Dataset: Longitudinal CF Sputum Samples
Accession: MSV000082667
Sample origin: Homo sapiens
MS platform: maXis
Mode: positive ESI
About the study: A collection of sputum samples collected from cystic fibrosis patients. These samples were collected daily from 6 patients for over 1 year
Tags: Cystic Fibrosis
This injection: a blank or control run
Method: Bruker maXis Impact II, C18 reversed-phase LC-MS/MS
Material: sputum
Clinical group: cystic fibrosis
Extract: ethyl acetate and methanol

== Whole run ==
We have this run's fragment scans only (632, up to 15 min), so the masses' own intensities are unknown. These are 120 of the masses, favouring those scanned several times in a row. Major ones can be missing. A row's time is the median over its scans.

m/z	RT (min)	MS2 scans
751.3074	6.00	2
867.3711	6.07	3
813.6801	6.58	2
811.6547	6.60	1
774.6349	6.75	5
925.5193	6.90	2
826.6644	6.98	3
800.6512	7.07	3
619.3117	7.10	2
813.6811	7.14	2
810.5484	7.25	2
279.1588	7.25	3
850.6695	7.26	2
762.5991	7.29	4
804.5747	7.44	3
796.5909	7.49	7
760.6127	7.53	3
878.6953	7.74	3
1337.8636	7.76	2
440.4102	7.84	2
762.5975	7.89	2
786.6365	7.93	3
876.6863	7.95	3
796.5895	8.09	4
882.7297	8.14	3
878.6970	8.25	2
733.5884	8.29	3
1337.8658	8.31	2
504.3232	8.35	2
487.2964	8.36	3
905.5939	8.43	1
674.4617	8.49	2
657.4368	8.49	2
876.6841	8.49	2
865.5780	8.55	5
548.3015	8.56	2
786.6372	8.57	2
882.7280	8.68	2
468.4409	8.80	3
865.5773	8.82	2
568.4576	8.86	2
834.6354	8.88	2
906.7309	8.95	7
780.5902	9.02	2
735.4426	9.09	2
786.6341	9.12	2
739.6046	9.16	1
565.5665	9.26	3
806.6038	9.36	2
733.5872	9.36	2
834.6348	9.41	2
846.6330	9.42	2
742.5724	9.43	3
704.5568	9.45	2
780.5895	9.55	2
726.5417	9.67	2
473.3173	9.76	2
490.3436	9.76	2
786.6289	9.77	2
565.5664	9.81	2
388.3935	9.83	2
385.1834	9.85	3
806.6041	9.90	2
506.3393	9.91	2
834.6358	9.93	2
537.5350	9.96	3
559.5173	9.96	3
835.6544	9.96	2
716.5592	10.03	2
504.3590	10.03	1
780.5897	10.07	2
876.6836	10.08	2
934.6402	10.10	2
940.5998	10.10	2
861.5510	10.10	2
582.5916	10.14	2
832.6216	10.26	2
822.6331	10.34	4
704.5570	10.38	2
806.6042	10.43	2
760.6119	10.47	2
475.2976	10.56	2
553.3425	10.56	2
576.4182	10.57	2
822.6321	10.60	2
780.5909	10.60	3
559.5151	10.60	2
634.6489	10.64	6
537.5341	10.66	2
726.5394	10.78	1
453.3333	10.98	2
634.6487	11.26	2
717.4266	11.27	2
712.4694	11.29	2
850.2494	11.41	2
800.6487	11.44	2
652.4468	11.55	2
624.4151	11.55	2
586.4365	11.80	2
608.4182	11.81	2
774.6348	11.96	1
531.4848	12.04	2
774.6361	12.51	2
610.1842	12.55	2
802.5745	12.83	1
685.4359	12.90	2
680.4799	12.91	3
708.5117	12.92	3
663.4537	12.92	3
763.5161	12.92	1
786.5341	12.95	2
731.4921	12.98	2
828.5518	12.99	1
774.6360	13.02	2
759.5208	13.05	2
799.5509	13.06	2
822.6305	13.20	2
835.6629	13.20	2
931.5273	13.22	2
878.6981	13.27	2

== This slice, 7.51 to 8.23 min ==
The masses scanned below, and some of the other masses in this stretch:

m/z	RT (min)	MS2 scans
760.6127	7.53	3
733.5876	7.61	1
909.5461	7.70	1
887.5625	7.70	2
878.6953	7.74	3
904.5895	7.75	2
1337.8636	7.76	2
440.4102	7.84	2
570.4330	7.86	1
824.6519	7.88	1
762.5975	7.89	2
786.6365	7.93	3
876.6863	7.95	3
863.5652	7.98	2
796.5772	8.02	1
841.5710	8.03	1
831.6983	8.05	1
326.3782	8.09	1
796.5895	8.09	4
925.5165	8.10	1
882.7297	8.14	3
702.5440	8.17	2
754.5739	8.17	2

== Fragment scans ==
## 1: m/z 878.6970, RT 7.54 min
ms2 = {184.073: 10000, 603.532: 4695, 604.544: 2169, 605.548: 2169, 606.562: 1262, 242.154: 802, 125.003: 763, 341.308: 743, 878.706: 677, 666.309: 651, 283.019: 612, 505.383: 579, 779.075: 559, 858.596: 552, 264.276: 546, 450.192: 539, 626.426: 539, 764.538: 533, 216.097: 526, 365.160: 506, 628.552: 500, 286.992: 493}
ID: Level 3: PC O-44:5 | C52H96NO7P | [M+H]+.
Fragment ions:
216.097 C6H19NO5P+
242.154 C16H20NO+
603.532 C39H71O4+
605.548 C39H73O4+
878.706 precursor

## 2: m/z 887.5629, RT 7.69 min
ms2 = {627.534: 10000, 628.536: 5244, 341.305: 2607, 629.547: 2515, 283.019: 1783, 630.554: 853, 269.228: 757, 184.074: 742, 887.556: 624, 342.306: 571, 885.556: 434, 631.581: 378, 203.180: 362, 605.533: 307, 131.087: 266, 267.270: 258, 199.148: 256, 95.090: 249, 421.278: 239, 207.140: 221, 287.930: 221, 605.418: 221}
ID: Likely formula C47H83O13P ([M+H]+, ion C47H84O13P+). Class: Glycerophospholipids.
Fragment ions:
269.228 C20H29+
283.019 C8H12O9P+
341.305 C21H41O3+
627.534 C41H71O4+
629.547 C41H73O4+
887.556 precursor

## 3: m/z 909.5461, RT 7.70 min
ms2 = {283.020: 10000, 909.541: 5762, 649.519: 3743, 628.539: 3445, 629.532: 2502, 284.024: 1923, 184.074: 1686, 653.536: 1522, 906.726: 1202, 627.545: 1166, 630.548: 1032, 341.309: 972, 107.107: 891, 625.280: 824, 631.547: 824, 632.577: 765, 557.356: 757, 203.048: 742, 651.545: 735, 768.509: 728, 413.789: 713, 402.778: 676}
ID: Probably PI 38:4, C47H83O13P, as [M+Na]+.

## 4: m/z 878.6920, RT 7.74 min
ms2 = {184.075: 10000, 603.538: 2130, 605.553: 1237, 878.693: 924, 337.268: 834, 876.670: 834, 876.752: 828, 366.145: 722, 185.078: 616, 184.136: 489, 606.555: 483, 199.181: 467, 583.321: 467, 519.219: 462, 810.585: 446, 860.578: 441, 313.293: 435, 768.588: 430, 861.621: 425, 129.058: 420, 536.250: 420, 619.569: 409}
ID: Probably PC O-44:5, C52H96NO7P, as [M+H]+. A better scan would help confirm this.
Fragment ions:
603.538 C39H71O4+
605.553 C39H73O4+
619.569 C40H75O4+
768.588 C44H83NO7P+ (C8H14 lost)
878.693 precursor

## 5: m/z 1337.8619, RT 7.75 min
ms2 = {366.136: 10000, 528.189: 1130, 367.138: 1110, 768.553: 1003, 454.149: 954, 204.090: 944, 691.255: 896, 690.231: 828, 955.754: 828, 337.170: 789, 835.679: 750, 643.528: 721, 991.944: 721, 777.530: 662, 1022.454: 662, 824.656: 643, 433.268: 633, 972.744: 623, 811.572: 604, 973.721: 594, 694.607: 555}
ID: Ion formula probably C68H125N2O23+.
Possible structures for C68H124N2O23 [M+H]+ (probability):
Gb4Cer d18:1/24:1, CCCCCCCCC=CCCCCCCCCCCCCCC(=O)NC(COC1OC(CO)C(OC2OC(CO)C(OC3OC(CO)C(O)C(OC4OC(CO)C(O)C(O)C4NC(C)=O)C3O)C(O)C2O)C(O)C1O)C(O)C=CCCCCCCCCCCCCC (14%)
GA1 d20:0/22:2, CCCCCC=CCC=CCCCCCCCCCCCC(=O)NC(COC1OC(CO)C(OC2OC(CO)C(OC3OC(CO)C(O)C(OC4OC(CO)C(O)C(O)C4O)C3NC(C)=O)C(O)C2O)C(O)C1O)C(O)CCCCCCCCCCCCCCCCC (6%)
GA1 d18:1/24:1, CCCCCCCCC=CCCCCCCCCCCCCCC(=O)NC(COC1OC(CO)C(OC2OC(CO)C(OC3OC(CO)C(O)C(OC4OC(CO)C(O)C(O)C4O)C3NC(C)=O)C(O)C2O)C(O)C1O)C(O)C=CCCCCCCCCCCCCC (6%)
iGb4Cer d18:1/24:1, CCCCCCCCC=CCCCCCCCCCCCCCC(=O)NC(COC1OC(CO)C(OC2OC(CO)C(O)C(OC3OC(CO)C(O)C(OC4OC(CO)C(O)C(O)C4NC(C)=O)C3O)C2O)C(O)C1O)C(O)C=CCCCCCCCCCCCCC (3%)
GA1 d20:1/22:1, CCCCCCCCC=CCCCCCCCCCCCC(=O)NC(COC1OC(CO)C(OC2OC(CO)C(OC3OC(CO)C(O)C(OC4OC(CO)C(O)C(O)C4O)C3NC(C)=O)C(O)C2O)C(O)C1O)C(O)C=CCCCCCCCCCCCCCCC (3%)
something else (68%)
Fragment ions:
337.170 C24H21N2+
366.136 C14H24NO10+
433.268 C24H37N2O5+
454.149 C24H24NO8+
824.656 C48H90NO9+
972.744 C58H102NO10+

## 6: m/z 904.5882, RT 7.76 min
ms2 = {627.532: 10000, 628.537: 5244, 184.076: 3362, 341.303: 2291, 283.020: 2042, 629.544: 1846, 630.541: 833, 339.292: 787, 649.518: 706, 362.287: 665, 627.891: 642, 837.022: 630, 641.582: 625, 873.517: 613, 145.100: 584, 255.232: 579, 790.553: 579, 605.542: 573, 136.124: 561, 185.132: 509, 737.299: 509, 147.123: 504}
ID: Ion formula probably C47H87NO13P+.
Fragment ions:
145.100 C11H13+
185.132 C14H17+
255.232 C16H31O2+
283.020 C8H12O9P+
341.303 C21H41O3+
362.287 C19H40NO5+
627.532 C41H71O4+
628.537 C37H75NO4P+
790.553 C42H81NO10P+ (C5H6O3 lost)

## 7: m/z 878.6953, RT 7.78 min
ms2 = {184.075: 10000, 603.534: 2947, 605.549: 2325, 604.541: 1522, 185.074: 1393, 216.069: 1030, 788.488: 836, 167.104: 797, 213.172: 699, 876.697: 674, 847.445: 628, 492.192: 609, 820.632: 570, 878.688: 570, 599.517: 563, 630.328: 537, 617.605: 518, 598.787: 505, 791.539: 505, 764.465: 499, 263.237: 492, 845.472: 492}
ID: ether phosphatidylcholine; PC O-44:5; C52H96NO7P; [M+H]+.
Fragment ions:
263.237 C18H31O+
599.517 C36H72O4P+
603.534 C39H71O4+
604.541 C35H75NO4P+
605.549 C39H73O4+
617.605 C45H77+
878.688 precursor

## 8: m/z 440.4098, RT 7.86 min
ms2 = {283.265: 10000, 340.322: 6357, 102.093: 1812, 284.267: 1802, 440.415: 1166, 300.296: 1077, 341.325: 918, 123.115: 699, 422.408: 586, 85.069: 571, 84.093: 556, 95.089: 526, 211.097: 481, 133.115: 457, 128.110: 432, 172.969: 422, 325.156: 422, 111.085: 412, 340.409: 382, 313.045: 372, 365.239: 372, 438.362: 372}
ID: Ion formula probably C27H54NO3+. A better scan would help confirm this.

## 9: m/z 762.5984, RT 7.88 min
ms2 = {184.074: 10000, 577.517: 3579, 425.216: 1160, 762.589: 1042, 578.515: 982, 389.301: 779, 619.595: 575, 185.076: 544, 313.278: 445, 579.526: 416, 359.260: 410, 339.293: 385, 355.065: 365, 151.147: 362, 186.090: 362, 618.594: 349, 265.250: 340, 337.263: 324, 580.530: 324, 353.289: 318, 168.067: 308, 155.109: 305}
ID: Fragments are those of a phosphatidylcholine. Mass fits PC 34:0, C42H84NO8P, as [M+H]+.
Fragment ions:
389.301 C25H41O3+
577.517 C37H69O4+
578.515 C36H68NO4+

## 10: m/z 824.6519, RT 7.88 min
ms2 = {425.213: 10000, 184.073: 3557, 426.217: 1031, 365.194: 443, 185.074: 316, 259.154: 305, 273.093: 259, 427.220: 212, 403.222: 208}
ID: Ion formula probably C48H91NO7P+. A better scan would help confirm this.

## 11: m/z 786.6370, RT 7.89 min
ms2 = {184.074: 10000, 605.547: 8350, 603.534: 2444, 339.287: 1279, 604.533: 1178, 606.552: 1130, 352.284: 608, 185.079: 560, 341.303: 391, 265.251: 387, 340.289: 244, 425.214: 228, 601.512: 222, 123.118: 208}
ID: The ion is best explained as C45H89NO7P+.
Fragment ions:
339.287 C21H39O3+
352.284 C21H38NO3+
603.534 C39H71O4+
605.547 C39H73O4+ (C6H16NO3P lost)

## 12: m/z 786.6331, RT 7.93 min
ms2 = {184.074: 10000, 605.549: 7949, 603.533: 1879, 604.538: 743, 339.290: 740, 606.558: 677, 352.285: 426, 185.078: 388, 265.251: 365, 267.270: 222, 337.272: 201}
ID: Ion formula probably C45H89NO7P+.
Fragment ions:
339.290 C21H39O3+
352.285 C21H38NO3+
603.533 C39H71O4+
605.549 C39H73O4+ (C6H16NO3P lost)

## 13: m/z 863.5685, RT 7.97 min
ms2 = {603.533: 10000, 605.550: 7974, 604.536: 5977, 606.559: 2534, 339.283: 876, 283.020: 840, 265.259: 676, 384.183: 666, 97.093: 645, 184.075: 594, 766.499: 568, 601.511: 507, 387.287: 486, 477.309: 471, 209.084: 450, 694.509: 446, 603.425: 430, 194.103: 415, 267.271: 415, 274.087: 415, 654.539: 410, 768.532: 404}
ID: Likely formula C45H83O13P ([M+H]+, ion C45H84O13P+). Class: Glycerophospholipids.
Fragment ions:
283.020 C8H12O9P+
387.287 C25H39O3+
477.309 C24H45O9+
603.425 C29H64O10P+
603.533 C39H71O4+
605.550 C39H73O4+

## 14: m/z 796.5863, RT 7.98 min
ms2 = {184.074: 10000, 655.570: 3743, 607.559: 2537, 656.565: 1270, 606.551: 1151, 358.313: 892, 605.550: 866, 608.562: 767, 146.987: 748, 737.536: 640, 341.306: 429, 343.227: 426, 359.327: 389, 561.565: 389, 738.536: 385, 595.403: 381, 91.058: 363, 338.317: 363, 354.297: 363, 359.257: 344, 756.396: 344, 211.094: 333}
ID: Ion formula probably C45H83NO8P+. Class: Glycerophospholipids.
Fragment ions:
343.227 C22H31O3+
358.313 C24H40NO+
605.550 C39H73O4+ (C6H10NO4P lost)

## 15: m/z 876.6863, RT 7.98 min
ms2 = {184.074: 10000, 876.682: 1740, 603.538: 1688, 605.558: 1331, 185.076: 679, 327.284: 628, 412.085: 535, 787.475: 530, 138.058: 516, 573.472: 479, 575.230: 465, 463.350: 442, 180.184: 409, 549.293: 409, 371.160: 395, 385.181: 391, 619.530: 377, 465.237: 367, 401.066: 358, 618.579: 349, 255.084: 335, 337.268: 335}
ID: ether phosphatidylcholine; PC O-44:6; C52H94NO7P; [M+H]+.
Fragment ions:
603.538 C39H71O4+
605.558 C36H78O4P+
876.682 precursor

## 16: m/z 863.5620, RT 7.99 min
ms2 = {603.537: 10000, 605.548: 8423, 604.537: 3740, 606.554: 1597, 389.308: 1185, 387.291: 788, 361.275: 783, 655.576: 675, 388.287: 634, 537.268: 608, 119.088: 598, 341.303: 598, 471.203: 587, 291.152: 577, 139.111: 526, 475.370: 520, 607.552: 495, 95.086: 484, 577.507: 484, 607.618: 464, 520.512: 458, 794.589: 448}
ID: Likely formula C45H83O13P ([M+H]+, ion C45H84O13P+).
Fragment ions:
95.086 C7H11+
139.111 C9H15O+
341.303 C21H41O3+
361.275 C23H37O3+
387.291 C25H39O3+
537.268 C21H46O13P+
603.537 C39H71O4+
605.548 C39H73O4+
655.576 C40H80O4P+

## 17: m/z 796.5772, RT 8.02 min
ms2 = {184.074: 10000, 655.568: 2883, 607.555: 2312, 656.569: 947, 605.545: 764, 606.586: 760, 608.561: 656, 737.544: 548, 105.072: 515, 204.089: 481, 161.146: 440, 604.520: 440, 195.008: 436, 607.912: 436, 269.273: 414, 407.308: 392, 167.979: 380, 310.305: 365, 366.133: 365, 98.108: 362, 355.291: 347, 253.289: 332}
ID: Ion formula probably C45H83NO8P+.
Fragment ions:
655.568 C43H75O4+ (C2H8NO4P lost)
737.544 C43H78O7P+ (C2H5NO lost)

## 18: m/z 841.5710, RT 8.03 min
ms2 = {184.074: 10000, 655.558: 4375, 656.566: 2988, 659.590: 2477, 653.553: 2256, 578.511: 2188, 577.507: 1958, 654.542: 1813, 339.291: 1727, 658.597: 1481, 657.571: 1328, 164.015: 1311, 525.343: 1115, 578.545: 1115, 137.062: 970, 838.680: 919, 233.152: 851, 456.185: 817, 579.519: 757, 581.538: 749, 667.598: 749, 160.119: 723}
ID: Tentatively the lipid PS 40:4 (C46H82NO10P, [M+H]+). What was isolated is the M+1 isotope of that ion.

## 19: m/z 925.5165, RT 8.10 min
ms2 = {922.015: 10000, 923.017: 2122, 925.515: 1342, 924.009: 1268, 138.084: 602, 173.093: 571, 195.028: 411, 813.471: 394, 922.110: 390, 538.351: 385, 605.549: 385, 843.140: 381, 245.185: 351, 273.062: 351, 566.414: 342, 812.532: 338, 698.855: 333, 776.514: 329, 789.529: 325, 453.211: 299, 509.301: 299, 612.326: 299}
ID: Ion formula probably C47H83KO13P+. Another ion of the same compound would help confirm this. Some main peaks are unassigned, so the spectrum may be mixed.

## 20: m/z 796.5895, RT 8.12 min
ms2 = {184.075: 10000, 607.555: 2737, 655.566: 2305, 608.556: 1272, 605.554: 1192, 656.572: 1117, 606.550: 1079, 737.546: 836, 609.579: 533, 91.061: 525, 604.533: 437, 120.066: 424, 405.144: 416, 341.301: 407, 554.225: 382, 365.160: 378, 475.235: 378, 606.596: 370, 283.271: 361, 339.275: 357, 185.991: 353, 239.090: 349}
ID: Ion formula probably C45H83NO8P+. A better scan would help confirm this.
Fragment ions:
120.066 C4H10NO3+
341.301 C21H41O3+
605.554 C39H73O4+ (C6H10NO4P lost)
609.579 C39H77O4+ (C6H6NO4P lost)
655.566 C43H75O4+ (C2H8NO4P lost)
737.546 C43H78O7P+ (C2H5NO lost)

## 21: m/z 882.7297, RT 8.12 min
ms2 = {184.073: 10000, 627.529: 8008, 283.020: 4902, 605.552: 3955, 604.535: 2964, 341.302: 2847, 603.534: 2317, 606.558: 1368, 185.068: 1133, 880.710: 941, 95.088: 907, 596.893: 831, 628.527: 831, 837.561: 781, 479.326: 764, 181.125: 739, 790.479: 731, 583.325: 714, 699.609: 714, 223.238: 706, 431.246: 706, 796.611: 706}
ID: Lipid: PC O-44:3 (C52H100NO7P, [M+H]+).
Fragment ions:
341.302 C21H41O3+
603.534 C39H71O4+
605.552 C39H73O4+
606.558 C35H77NO4P+

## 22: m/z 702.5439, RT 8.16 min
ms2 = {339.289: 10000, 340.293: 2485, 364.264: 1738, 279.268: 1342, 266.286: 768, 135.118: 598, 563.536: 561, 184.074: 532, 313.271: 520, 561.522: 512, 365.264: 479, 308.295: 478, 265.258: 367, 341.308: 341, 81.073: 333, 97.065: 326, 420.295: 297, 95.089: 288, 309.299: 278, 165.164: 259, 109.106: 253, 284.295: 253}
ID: Composition C39H77NO7P+; not identified further.
Fragment ions:
135.118 C10H15+
279.268 C19H35O+
308.295 C20H38NO+
313.271 C19H37O3+
339.289 C21H39O3+
561.522 C37H69O3+ (C2H8NO4P lost)
563.536 C37H71O3+ (C2H6NO4P lost)

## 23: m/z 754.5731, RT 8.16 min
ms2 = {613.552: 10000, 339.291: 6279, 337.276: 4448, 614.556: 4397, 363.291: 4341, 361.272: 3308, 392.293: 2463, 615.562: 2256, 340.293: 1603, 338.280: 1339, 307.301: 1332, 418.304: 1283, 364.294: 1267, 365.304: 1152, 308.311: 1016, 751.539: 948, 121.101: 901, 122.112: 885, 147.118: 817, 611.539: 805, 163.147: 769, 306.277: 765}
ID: Probably PE O-38:4, C43H80NO7P, as [M+H]+.
Fragment ions:
121.101 C9H13+
163.147 C12H19+
306.277 C20H36NO+
307.301 C21H39O+
361.272 C23H37O3+
365.304 C23H41O3+
418.304 C22H45NO4P+
611.539 C41H71O3+
613.552 C41H73O3+ (C2H8NO4P lost)

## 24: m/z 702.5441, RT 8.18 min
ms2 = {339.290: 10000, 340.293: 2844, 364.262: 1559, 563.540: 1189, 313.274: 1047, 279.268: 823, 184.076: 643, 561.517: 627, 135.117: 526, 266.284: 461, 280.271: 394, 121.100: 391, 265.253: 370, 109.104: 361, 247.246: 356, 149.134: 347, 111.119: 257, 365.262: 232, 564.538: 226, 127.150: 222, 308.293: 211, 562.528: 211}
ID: Composition C39H77NO7P+; not identified further.
Fragment ions:
135.117 C10H15+
266.284 C18H36N+
279.268 C19H35O+
313.274 C19H37O3+
339.290 C21H39O3+
563.540 C37H71O3+ (C2H6NO4P lost)

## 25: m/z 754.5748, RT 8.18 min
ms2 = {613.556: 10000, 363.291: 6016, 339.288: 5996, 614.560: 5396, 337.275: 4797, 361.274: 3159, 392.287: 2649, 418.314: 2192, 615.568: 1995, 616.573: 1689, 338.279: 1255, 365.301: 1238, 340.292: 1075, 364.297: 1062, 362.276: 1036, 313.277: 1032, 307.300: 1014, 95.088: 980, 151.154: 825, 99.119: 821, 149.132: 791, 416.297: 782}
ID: Likely formula C43H80NO7P ([M+H]+, ion C43H81NO7P+). Class: Glycerophospholipids.
Fragment ions:
149.132 C11H17+
307.300 C21H39O+
339.288 C21H39O3+
361.274 C23H37O3+
363.291 C23H39O3+
365.301 C23H41O3+
613.556 C41H73O3+ (C2H8NO4P lost)
614.560 C37H77NO3P+ (C6H4O4 lost)
615.568 C41H75O3+ (C2H6NO4P lost)

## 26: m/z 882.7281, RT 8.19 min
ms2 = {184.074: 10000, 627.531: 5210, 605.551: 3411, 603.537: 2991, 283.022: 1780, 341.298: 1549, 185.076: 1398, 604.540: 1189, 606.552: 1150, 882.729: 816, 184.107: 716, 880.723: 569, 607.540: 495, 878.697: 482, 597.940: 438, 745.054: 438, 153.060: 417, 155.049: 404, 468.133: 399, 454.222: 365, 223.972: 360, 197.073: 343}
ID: ether phosphatidylcholine; PC O-44:3; C52H100NO7P; [M+H]+.
Fragment ions:
155.049 C11H7O+
603.537 C39H71O4+
605.551 C39H73O4+
607.540 C35H76O5P+

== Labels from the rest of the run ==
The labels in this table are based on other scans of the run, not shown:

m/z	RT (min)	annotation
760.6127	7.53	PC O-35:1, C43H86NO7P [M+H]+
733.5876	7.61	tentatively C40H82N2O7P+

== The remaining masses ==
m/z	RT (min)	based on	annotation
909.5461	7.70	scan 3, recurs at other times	likely PI 38:4, C47H83O13P [M+Na]+ (perhaps background, or a peak's tail)
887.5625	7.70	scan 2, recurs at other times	probably C47H83O13P [M+H]+ (perhaps background, or a peak's tail)
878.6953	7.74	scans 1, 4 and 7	PC O-44:5, C52H96NO7P [M+H]+
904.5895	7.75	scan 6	tentatively C47H87NO13P+
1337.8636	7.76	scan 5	tentatively C68H125N2O23+
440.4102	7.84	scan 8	tentatively C27H54NO3+
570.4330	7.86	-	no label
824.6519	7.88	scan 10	tentatively C48H91NO7P+
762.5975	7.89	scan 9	PC 34:0, C42H84NO8P [M+H]+
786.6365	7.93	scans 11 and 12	C45H89NO7P+
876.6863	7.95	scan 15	PC O-44:6, C52H94NO7P [M+H]+
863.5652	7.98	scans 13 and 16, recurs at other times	probably C45H83O13P [M+H]+ (perhaps background, or a peak's tail)
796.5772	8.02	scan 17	tentatively C45H83NO8P+
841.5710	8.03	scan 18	perhaps an isotope peak of C46H83NO10P+
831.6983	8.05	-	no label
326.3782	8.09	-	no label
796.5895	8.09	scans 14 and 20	tentatively C45H83NO8P+
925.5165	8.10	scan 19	tentatively C47H83KO13P+ (the spectrum may be mixed)
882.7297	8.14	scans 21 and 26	PC O-44:3, C52H100NO7P [M+H]+
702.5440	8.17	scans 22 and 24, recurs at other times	C39H77NO7P+ (perhaps background, or a peak's tail)
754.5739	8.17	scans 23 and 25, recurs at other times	likely PE O-38:4, C43H80NO7P [M+H]+ (perhaps background, or a peak's tail)